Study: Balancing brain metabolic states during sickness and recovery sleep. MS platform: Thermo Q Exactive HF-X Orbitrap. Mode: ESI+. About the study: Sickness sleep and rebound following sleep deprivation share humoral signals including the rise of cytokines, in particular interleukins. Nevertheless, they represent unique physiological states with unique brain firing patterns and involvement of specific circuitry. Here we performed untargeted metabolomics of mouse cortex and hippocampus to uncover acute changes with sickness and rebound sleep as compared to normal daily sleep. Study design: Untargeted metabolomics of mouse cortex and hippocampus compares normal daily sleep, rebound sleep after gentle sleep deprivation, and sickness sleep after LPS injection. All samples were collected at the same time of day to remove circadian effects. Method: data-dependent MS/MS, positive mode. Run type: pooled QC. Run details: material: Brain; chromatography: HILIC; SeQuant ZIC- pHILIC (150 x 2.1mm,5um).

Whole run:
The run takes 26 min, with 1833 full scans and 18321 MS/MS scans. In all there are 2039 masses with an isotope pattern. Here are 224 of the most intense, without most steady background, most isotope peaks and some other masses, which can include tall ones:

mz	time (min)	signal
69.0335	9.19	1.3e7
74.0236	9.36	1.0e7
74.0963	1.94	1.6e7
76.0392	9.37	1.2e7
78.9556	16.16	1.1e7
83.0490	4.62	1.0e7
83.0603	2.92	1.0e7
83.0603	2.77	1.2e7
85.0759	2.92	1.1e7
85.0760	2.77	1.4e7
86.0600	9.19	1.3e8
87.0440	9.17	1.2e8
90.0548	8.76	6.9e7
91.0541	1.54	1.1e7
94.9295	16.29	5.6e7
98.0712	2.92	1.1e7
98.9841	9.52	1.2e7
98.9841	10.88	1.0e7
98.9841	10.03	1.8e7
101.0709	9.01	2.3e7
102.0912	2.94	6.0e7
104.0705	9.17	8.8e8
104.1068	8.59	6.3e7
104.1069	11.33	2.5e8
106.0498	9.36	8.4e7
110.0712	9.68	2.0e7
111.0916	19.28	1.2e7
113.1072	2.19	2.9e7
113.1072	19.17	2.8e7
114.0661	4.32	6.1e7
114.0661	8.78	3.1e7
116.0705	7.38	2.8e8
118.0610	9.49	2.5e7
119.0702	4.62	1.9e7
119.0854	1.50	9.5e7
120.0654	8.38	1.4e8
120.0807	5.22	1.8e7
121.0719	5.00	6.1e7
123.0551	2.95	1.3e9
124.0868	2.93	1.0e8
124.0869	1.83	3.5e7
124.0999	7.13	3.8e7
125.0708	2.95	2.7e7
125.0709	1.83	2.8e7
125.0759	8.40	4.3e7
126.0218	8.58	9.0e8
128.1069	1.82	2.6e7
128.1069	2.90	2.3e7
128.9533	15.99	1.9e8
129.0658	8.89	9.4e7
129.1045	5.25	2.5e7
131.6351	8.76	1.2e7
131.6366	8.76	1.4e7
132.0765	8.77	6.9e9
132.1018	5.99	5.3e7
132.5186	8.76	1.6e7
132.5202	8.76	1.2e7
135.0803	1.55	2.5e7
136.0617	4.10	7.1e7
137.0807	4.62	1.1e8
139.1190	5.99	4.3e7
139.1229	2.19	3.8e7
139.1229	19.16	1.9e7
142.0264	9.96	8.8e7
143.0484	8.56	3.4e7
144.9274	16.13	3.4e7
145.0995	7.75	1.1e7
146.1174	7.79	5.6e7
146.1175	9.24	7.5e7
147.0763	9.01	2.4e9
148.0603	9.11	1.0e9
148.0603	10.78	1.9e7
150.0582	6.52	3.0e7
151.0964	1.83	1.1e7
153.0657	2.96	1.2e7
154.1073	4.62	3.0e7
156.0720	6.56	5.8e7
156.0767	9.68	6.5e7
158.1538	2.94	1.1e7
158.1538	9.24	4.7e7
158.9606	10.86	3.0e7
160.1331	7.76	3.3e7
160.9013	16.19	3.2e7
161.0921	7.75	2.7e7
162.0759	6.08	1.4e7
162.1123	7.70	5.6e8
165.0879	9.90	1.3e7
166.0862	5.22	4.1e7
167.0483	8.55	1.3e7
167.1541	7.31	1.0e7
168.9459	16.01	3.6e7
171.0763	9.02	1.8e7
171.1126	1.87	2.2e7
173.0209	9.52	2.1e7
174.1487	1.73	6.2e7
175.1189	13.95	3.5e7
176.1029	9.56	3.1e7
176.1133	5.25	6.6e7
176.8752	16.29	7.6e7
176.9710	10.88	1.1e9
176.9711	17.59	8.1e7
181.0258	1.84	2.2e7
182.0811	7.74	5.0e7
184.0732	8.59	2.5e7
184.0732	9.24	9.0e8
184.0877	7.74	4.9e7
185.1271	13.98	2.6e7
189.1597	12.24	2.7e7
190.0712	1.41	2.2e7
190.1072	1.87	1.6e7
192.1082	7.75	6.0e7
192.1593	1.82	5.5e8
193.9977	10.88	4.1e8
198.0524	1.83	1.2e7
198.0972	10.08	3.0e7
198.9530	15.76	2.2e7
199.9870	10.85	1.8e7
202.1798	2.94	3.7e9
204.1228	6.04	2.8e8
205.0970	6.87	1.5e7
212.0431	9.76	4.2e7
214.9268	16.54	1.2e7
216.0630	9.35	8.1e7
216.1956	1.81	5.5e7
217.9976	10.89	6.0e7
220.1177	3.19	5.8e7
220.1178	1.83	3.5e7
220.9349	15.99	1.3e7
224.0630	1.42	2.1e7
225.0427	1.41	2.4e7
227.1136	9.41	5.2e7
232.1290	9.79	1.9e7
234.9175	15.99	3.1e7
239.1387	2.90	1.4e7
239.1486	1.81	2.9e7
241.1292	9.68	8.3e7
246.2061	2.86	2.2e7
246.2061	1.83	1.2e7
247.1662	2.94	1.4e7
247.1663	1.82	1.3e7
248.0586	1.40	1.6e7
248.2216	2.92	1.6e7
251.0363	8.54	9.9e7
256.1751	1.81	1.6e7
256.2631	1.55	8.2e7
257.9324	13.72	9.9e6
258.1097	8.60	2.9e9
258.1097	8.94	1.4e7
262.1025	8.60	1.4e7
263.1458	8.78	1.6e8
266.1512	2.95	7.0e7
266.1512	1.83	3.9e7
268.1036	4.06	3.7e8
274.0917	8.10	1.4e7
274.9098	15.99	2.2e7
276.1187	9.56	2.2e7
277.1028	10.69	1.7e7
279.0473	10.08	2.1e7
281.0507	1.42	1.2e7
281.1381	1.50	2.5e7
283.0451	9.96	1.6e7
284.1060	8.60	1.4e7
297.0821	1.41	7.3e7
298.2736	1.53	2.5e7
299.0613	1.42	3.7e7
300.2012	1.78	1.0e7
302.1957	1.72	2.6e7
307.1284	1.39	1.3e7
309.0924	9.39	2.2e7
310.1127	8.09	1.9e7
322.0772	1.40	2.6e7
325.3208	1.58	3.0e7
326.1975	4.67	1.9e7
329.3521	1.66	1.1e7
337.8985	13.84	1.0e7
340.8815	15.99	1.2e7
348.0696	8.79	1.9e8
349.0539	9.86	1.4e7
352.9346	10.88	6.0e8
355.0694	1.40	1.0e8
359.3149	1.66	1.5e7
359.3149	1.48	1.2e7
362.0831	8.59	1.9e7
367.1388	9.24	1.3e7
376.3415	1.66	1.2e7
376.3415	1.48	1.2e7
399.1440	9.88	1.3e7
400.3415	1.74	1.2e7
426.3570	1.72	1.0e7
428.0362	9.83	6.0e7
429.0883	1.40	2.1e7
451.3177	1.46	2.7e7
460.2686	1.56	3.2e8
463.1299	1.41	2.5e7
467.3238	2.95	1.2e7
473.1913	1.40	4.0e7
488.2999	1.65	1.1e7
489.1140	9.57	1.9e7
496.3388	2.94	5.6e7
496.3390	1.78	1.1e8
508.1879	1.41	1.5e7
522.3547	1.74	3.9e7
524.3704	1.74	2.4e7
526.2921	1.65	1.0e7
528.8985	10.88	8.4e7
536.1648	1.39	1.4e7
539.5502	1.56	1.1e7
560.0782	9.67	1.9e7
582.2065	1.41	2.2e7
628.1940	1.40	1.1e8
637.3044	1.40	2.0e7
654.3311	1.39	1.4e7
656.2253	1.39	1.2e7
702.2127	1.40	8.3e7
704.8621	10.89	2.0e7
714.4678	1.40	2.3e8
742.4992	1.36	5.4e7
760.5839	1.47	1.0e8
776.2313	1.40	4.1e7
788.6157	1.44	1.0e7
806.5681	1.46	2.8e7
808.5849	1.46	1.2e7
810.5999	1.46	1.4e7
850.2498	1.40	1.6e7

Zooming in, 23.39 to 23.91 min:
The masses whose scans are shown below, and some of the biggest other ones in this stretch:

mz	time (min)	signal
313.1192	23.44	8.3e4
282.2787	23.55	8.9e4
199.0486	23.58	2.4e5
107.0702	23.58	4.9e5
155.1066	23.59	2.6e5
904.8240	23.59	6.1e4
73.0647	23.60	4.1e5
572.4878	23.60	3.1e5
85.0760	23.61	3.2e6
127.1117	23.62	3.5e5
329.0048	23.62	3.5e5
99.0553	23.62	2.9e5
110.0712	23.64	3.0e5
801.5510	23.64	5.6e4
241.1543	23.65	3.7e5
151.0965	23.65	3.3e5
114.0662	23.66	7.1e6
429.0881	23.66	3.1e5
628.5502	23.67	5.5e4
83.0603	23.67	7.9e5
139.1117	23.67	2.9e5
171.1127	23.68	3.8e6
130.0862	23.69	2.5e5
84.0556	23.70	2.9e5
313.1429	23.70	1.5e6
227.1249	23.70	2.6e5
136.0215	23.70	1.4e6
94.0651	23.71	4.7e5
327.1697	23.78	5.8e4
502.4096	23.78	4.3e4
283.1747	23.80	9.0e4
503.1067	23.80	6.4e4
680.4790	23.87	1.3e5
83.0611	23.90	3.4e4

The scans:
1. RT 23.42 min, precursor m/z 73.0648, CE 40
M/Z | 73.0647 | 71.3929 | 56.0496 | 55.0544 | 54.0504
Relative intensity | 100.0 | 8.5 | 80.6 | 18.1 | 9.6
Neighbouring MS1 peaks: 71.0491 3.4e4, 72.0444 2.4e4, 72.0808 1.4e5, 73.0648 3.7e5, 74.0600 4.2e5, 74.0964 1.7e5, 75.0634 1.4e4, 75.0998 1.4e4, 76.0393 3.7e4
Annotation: Likely formula C4H8O ([M+H]+, ion C4H9O+).

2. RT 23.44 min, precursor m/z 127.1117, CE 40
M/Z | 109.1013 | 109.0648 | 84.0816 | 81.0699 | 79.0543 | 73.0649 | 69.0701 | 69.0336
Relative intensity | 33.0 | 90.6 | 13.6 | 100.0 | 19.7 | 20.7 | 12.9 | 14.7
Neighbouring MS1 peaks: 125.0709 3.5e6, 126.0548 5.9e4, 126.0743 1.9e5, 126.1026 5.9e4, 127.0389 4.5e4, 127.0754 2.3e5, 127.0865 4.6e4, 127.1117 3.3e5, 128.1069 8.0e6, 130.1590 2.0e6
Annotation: Losses from the precursor: H2O to 109.1013, C2H6O to 81.0699. By mass alone: 109.1013 C8H13+, 81.0699 C6H9+, 73.0649 C4H9O+, 69.0701 C5H9+, 69.0336 C4H5O+. Formula: undetermined. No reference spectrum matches. The spectrum may be mixed.

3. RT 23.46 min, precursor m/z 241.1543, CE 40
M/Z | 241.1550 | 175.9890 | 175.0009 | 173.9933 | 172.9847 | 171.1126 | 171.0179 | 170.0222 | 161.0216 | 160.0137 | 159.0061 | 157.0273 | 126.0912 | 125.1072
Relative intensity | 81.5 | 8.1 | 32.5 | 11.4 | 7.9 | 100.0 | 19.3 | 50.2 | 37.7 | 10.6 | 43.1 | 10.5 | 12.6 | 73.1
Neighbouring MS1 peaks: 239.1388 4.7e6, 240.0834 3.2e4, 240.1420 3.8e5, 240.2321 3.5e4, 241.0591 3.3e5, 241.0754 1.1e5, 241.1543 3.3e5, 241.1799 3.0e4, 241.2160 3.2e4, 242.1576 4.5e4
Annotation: Ion formula probably C12H21N2O3+. The spectrum may be mixed.

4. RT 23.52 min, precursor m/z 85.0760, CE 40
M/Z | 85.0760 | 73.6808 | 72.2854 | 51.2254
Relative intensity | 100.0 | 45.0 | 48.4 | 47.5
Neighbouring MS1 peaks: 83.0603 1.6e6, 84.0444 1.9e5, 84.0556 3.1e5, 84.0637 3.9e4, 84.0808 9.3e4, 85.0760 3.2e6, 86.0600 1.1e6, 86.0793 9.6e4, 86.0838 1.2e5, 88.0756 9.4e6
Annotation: Ion formula probably C4H9N2+. This ion alone may not settle the call.

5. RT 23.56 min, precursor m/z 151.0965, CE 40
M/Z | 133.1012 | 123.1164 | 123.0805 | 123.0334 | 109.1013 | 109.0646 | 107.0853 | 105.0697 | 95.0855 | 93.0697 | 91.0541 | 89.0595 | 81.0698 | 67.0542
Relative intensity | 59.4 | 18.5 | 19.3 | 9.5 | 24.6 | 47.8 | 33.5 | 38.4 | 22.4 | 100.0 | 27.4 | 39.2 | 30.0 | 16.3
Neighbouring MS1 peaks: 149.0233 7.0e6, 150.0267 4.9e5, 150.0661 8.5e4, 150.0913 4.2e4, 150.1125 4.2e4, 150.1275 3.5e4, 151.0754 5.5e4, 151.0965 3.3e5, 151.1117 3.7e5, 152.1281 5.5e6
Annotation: Likely formula C6H14O4 ([M+H]+, ion C6H15O4+). Much of the strong signal is not assigned to this ion. The spectrum may be mixed.

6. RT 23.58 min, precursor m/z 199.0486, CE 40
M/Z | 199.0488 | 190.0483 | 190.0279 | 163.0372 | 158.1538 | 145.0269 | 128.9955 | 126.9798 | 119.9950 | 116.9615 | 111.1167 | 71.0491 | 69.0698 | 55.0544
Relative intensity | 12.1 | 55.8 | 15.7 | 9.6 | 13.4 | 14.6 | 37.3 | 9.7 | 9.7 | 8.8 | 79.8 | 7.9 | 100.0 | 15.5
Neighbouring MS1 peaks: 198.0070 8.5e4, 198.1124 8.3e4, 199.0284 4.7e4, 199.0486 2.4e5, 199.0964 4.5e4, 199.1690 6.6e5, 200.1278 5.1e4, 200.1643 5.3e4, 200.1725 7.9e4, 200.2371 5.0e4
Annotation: Formula: undetermined. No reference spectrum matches. The spectrum may be mixed.

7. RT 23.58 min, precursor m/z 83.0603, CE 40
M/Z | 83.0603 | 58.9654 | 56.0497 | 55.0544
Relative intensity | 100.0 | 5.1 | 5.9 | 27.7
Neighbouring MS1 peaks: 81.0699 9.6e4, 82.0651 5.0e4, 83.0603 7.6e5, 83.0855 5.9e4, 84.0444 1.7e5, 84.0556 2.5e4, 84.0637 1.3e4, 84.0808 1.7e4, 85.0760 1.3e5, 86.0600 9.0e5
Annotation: Likely formula C4H6N2 ([M+H]+, ion C4H7N2+).

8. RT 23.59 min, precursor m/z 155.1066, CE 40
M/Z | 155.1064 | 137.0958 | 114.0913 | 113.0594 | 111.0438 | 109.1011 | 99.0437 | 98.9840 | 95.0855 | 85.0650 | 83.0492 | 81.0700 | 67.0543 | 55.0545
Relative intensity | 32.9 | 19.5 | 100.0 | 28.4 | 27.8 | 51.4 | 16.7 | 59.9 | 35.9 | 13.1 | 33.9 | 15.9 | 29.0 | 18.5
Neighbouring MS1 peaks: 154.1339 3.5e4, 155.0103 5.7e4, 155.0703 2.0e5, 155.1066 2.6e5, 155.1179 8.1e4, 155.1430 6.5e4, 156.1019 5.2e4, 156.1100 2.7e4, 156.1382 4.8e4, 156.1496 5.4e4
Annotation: Likely formula C9H14O2 ([M+H]+, ion C9H15O2+). The spectrum may be mixed.
Peaks:
- 155.1064 precursor
- 137.0958 C9H13O+
- 113.0594 C6H9O2+
- 111.0438 C6H7O2+
- 109.1011 C8H13+
- 99.0437 C5H7O2+
- 95.0855 C7H11+
- 85.0650 C5H9O+
- 83.0492 C5H7O+
- 81.0700 C6H9+
- 67.0543 C5H7+
- 55.0545 C4H7+

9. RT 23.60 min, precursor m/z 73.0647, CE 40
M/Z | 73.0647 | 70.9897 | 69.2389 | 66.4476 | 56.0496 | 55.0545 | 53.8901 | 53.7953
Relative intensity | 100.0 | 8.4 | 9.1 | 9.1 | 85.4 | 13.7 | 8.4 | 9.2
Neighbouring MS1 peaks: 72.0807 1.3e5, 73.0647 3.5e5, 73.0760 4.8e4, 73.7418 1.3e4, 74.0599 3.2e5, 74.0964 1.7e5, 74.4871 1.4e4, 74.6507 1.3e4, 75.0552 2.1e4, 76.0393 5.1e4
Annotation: Likely formula C4H8O ([M+H]+, ion C4H9O+).

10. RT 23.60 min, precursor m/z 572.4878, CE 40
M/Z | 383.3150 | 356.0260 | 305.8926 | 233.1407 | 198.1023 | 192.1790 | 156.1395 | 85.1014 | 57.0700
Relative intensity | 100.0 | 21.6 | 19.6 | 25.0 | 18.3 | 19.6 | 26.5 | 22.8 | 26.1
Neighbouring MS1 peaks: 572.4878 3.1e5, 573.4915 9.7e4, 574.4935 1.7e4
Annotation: Ion formula probably C33H66NO6+. Class: Glycerolipids.
Peaks:
- 383.3150 C23H43O4+
- 233.1407 C14H19NO2+•
- 85.1014 C6H13+
- 57.0700 C4H9+

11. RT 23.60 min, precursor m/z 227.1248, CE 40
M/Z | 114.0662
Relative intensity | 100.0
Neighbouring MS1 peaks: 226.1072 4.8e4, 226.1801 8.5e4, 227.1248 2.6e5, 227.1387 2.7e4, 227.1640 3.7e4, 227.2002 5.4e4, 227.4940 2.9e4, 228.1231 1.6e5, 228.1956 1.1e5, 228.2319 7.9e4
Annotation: Possibly a dimer of the ion at 114.0662. By mass alone: 114.0662 C4H8N3O+. Ranked ion formulas (unconfirmed): C8H15N6O2+ 0.46. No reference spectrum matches.

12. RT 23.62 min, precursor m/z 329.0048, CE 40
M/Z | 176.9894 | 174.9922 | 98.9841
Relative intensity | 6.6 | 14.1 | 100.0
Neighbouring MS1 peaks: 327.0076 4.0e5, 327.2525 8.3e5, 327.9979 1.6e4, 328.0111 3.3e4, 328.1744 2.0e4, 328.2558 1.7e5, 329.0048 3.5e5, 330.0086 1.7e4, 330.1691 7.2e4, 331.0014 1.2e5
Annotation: Ranked ion formulas (unconfirmed): C6H11N4O8P2+ 0.11. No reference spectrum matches.

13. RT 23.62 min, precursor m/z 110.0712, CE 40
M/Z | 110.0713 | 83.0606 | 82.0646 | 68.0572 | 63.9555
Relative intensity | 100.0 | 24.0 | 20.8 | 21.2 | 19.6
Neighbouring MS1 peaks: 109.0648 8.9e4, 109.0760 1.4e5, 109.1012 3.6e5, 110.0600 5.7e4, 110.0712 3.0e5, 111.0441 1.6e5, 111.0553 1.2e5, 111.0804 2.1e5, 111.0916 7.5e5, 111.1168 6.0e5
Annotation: Likely formula C5H7N3 ([M+H]+, ion C5H8N3+).

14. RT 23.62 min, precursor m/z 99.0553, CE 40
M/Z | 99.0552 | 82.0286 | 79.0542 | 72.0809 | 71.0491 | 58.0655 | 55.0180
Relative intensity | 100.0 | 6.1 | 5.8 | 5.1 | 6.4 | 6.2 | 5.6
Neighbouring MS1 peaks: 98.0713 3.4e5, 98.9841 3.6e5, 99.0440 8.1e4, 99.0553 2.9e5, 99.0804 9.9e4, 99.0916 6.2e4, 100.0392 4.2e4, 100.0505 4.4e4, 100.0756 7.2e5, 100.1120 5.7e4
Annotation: Composition C4H7N2O+; not identified further. The spectrum may be mixed.

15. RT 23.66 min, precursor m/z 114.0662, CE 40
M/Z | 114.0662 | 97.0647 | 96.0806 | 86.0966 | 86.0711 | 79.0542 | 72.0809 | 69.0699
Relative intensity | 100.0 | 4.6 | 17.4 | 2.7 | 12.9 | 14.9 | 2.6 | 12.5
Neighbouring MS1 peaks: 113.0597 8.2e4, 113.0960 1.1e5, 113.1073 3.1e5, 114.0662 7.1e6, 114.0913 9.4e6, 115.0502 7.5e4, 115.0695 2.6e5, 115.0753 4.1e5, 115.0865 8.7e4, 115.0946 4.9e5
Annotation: Ion formula probably C4H8N3O+. This spectrum alone may not be enough to confirm it. The spectrum may be mixed.

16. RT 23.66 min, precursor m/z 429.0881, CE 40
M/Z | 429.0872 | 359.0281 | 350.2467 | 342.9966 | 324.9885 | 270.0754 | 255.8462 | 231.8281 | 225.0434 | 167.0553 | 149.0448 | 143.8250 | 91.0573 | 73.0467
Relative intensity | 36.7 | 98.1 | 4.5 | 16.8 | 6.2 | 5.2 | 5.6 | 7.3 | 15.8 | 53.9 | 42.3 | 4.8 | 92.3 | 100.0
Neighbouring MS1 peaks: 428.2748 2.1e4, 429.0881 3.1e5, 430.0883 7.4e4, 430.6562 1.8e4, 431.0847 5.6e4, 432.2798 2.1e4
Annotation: Reads as siloxane background ion.

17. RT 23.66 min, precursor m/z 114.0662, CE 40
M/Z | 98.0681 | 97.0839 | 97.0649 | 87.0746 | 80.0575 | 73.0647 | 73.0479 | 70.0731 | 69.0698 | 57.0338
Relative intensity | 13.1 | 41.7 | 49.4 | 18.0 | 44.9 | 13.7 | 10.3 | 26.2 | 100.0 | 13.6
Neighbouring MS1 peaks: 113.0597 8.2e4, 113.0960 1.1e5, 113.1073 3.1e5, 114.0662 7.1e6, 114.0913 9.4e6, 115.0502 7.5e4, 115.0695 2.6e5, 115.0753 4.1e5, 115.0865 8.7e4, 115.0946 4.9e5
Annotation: Ion formula probably C4H8N3O+. This spectrum alone may not be enough to confirm it. Much of the strong signal is not assigned to this ion. The spectrum may be mixed.

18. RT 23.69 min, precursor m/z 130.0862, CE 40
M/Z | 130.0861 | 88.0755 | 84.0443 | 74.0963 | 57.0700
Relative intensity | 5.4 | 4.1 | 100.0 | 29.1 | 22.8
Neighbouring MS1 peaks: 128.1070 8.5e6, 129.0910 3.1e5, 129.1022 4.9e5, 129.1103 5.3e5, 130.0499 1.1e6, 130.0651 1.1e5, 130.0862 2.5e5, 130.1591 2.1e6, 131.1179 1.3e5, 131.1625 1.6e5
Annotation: Likely formula C6H11NO2 ([M+H]+, ion C6H12NO2+). Class: Carboxylic acids and derivatives. The spectrum may be mixed.
Peaks:
- 130.0861 precursor
- 88.0755 C4H10NO+
- 84.0443 C4H6NO+
- 74.0963 C4H12N+
- 57.0700 C4H9+
Candidates for C6H11NO2 [M+H]+, with the chance of each:
- Pipecolic acid, O=C(O)C1CCCCN1, p=0.31
- something else, p=0.69

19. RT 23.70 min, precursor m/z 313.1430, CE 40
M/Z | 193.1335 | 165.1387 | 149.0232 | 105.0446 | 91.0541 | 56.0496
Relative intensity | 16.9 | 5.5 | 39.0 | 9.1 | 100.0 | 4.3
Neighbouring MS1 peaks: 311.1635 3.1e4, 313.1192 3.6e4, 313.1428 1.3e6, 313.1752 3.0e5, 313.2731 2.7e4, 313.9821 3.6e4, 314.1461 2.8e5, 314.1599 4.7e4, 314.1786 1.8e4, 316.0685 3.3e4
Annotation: By mass alone: 165.1387 C10H17N2+, 105.0446 C6H5N2+, 91.0541 C7H7+. Often a marker: 91.0541 (benzyl or tropylium); isomers are possible. Formula: undetermined. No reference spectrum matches.

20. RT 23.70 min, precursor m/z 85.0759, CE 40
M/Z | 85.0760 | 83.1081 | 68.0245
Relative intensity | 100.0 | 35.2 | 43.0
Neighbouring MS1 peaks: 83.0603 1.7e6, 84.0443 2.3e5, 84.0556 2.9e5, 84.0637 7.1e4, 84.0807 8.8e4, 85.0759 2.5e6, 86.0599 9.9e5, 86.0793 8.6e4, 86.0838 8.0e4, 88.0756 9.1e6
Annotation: Ion formula probably C4H9N2+. A better scan would help confirm this.

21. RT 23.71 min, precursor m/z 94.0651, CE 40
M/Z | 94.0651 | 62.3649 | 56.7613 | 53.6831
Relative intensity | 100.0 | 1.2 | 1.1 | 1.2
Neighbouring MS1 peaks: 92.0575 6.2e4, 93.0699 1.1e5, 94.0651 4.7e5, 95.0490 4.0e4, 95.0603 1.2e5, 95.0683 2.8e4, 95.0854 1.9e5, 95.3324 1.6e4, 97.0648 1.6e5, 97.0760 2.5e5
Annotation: Ion formula probably C6H8N+. This ion alone may not settle the call.

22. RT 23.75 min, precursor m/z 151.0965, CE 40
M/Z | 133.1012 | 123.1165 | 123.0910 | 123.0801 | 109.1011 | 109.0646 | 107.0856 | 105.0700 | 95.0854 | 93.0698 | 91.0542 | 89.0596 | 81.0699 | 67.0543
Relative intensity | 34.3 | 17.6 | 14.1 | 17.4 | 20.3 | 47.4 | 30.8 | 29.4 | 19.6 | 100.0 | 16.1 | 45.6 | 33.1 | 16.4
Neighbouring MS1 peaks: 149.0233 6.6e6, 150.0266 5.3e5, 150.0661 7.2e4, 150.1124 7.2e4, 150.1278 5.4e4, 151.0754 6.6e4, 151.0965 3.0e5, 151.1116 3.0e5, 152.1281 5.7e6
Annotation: Likely formula C6H14O4 ([M+H]+, ion C6H15O4+). Much of the strong signal is not assigned to this ion. The spectrum may be mixed.

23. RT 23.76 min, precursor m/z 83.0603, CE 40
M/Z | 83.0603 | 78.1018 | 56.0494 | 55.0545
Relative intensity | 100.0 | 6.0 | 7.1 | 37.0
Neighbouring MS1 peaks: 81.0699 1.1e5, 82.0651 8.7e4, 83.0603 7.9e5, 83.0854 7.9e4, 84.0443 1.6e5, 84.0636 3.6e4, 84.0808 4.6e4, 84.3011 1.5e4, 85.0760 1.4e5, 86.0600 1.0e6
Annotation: Likely formula C4H6N2 ([M+H]+, ion C4H7N2+).

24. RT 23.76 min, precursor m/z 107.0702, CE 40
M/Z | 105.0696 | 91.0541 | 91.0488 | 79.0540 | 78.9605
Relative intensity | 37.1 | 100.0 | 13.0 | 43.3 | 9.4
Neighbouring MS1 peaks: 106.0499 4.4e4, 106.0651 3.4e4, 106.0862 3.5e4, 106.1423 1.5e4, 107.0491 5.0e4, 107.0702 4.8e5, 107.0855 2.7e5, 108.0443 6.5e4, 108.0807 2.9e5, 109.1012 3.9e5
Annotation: Composition C4H11O3+; not identified further. A better scan would help confirm this. Much of the strong signal is not assigned to this ion.

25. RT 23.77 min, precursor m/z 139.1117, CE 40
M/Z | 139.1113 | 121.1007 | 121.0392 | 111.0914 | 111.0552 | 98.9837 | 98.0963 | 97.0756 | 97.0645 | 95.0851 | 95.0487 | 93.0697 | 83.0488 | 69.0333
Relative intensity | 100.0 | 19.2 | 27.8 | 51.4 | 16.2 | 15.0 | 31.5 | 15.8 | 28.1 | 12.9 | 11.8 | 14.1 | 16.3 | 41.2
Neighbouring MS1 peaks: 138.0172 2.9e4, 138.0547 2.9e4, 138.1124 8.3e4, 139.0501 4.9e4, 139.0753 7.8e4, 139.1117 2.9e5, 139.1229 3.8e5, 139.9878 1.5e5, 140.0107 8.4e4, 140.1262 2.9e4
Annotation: Losses from the precursor: H2O to 121.1007, C3H6 to 97.0645, C4H8 to 83.0488. By mass alone: 121.1007 C9H13+, 111.0914 C6H11N2+, 98.0963 C6H12N+, 97.0756 C5H9N2+, 97.0645 C6H9O+, 95.0851 C7H11+, 95.0487 C6H7O+, 93.0697 C7H9+, 83.0488 C5H7O+, 69.0333 C4H5O+. Formula: undetermined. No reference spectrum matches. The spectrum may be mixed.

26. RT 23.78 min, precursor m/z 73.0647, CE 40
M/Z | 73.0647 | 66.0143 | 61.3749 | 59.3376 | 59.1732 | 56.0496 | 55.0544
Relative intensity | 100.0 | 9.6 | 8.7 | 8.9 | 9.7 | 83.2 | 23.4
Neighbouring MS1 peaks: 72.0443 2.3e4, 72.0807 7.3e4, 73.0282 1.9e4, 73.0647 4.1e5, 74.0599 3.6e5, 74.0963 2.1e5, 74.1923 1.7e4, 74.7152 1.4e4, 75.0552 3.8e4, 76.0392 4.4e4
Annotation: Likely formula C4H8O ([M+H]+, ion C4H9O+).

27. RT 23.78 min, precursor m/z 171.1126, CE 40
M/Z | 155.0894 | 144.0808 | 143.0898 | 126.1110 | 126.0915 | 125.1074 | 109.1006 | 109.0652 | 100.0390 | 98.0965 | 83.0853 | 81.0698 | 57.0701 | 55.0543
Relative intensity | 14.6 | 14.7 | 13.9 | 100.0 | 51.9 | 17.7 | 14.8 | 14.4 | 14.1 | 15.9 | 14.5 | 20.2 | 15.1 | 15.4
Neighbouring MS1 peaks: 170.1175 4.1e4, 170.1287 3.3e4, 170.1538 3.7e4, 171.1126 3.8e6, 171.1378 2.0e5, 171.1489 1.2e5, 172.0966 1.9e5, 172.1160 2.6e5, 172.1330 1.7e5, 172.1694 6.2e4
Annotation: Likely formula C8H14N2O2 ([M+H]+, ion C8H15N2O2+).
Peaks:
- 126.0915 C7H12NO+
- 125.1074 C7H13N2+
- 109.0652 C7H9O+
- 100.0390 C4H6NO2+
- 98.0965 C6H12N+
- 83.0853 C6H11+
- 81.0698 C6H9+
- 57.0701 C4H9+
- 55.0543 C4H7+
Candidates for C8H14N2O2 [M+H]+, with the chance of each:
- Levetiracetam, CCC(C(N)=O)N1CCCC1=O, p=0.24
- something else, p=0.76

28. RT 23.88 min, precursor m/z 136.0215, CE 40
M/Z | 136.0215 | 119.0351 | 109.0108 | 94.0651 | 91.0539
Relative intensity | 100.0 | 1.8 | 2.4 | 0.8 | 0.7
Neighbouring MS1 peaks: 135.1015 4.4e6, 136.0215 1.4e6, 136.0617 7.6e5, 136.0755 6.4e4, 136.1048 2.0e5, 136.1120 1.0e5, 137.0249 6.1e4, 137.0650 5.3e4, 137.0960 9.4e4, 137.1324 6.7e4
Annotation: Ion formula probably C7H6NS+.

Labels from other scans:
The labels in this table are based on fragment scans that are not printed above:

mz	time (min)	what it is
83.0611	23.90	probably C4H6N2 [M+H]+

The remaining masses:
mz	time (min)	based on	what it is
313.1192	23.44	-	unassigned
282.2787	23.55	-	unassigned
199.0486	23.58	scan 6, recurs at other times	unassigned (perhaps background, or a peak's tail)
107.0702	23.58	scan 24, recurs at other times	probably C4H11O3+ (the spectrum may be mixed) (perhaps background, or a peak's tail)
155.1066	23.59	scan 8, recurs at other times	probably C9H14O2 [M+H]+ (the spectrum may be mixed) (perhaps background, or a peak's tail)
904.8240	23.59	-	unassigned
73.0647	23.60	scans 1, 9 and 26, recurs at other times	probably C4H8O [M+H]+ (perhaps background, or a peak's tail)
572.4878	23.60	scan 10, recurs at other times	tentatively C33H66NO6+ (perhaps background, or a peak's tail)
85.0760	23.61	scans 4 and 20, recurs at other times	tentatively C4H9N2+ (perhaps background, or a peak's tail)
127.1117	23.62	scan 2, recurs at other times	unassigned (perhaps background, or a peak's tail)
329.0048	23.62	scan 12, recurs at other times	unassigned (perhaps background, or a peak's tail)
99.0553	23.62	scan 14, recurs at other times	probably C4H7N2O+ (the spectrum may be mixed) (perhaps background, or a peak's tail)
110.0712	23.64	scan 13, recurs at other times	probably C5H7N3 [M+H]+ (perhaps background, or a peak's tail)
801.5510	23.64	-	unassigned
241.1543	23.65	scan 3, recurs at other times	tentatively C12H21N2O3+ (the spectrum may be mixed) (perhaps background, or a peak's tail)
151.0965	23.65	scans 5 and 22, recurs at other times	probably C6H14O4 [M+H]+ (the spectrum may be mixed) (perhaps background, or a peak's tail)
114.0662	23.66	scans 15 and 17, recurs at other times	tentatively C4H8N3O+ (the spectrum may be mixed) (perhaps background, or a peak's tail)
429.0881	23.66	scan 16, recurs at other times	probably a siloxane background ion (perhaps background, or a peak's tail)
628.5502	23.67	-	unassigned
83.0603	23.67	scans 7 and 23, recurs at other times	probably C4H6N2 [M+H]+ (perhaps background, or a peak's tail)
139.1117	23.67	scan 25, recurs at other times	unassigned (perhaps background, or a peak's tail)
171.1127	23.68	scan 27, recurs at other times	probably C8H14N2O2 [M+H]+ (perhaps background, or a peak's tail)
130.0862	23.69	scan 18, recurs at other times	probably C6H11NO2 [M+H]+ (the spectrum may be mixed) (perhaps background, or a peak's tail)
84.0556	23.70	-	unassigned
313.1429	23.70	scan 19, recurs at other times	unassigned (perhaps background, or a peak's tail)
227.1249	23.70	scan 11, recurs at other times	unassigned (perhaps background, or a peak's tail)
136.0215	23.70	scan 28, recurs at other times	tentatively C7H6NS+ (perhaps background, or a peak's tail)
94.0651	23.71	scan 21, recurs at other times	tentatively C6H8N+ (perhaps background, or a peak's tail)
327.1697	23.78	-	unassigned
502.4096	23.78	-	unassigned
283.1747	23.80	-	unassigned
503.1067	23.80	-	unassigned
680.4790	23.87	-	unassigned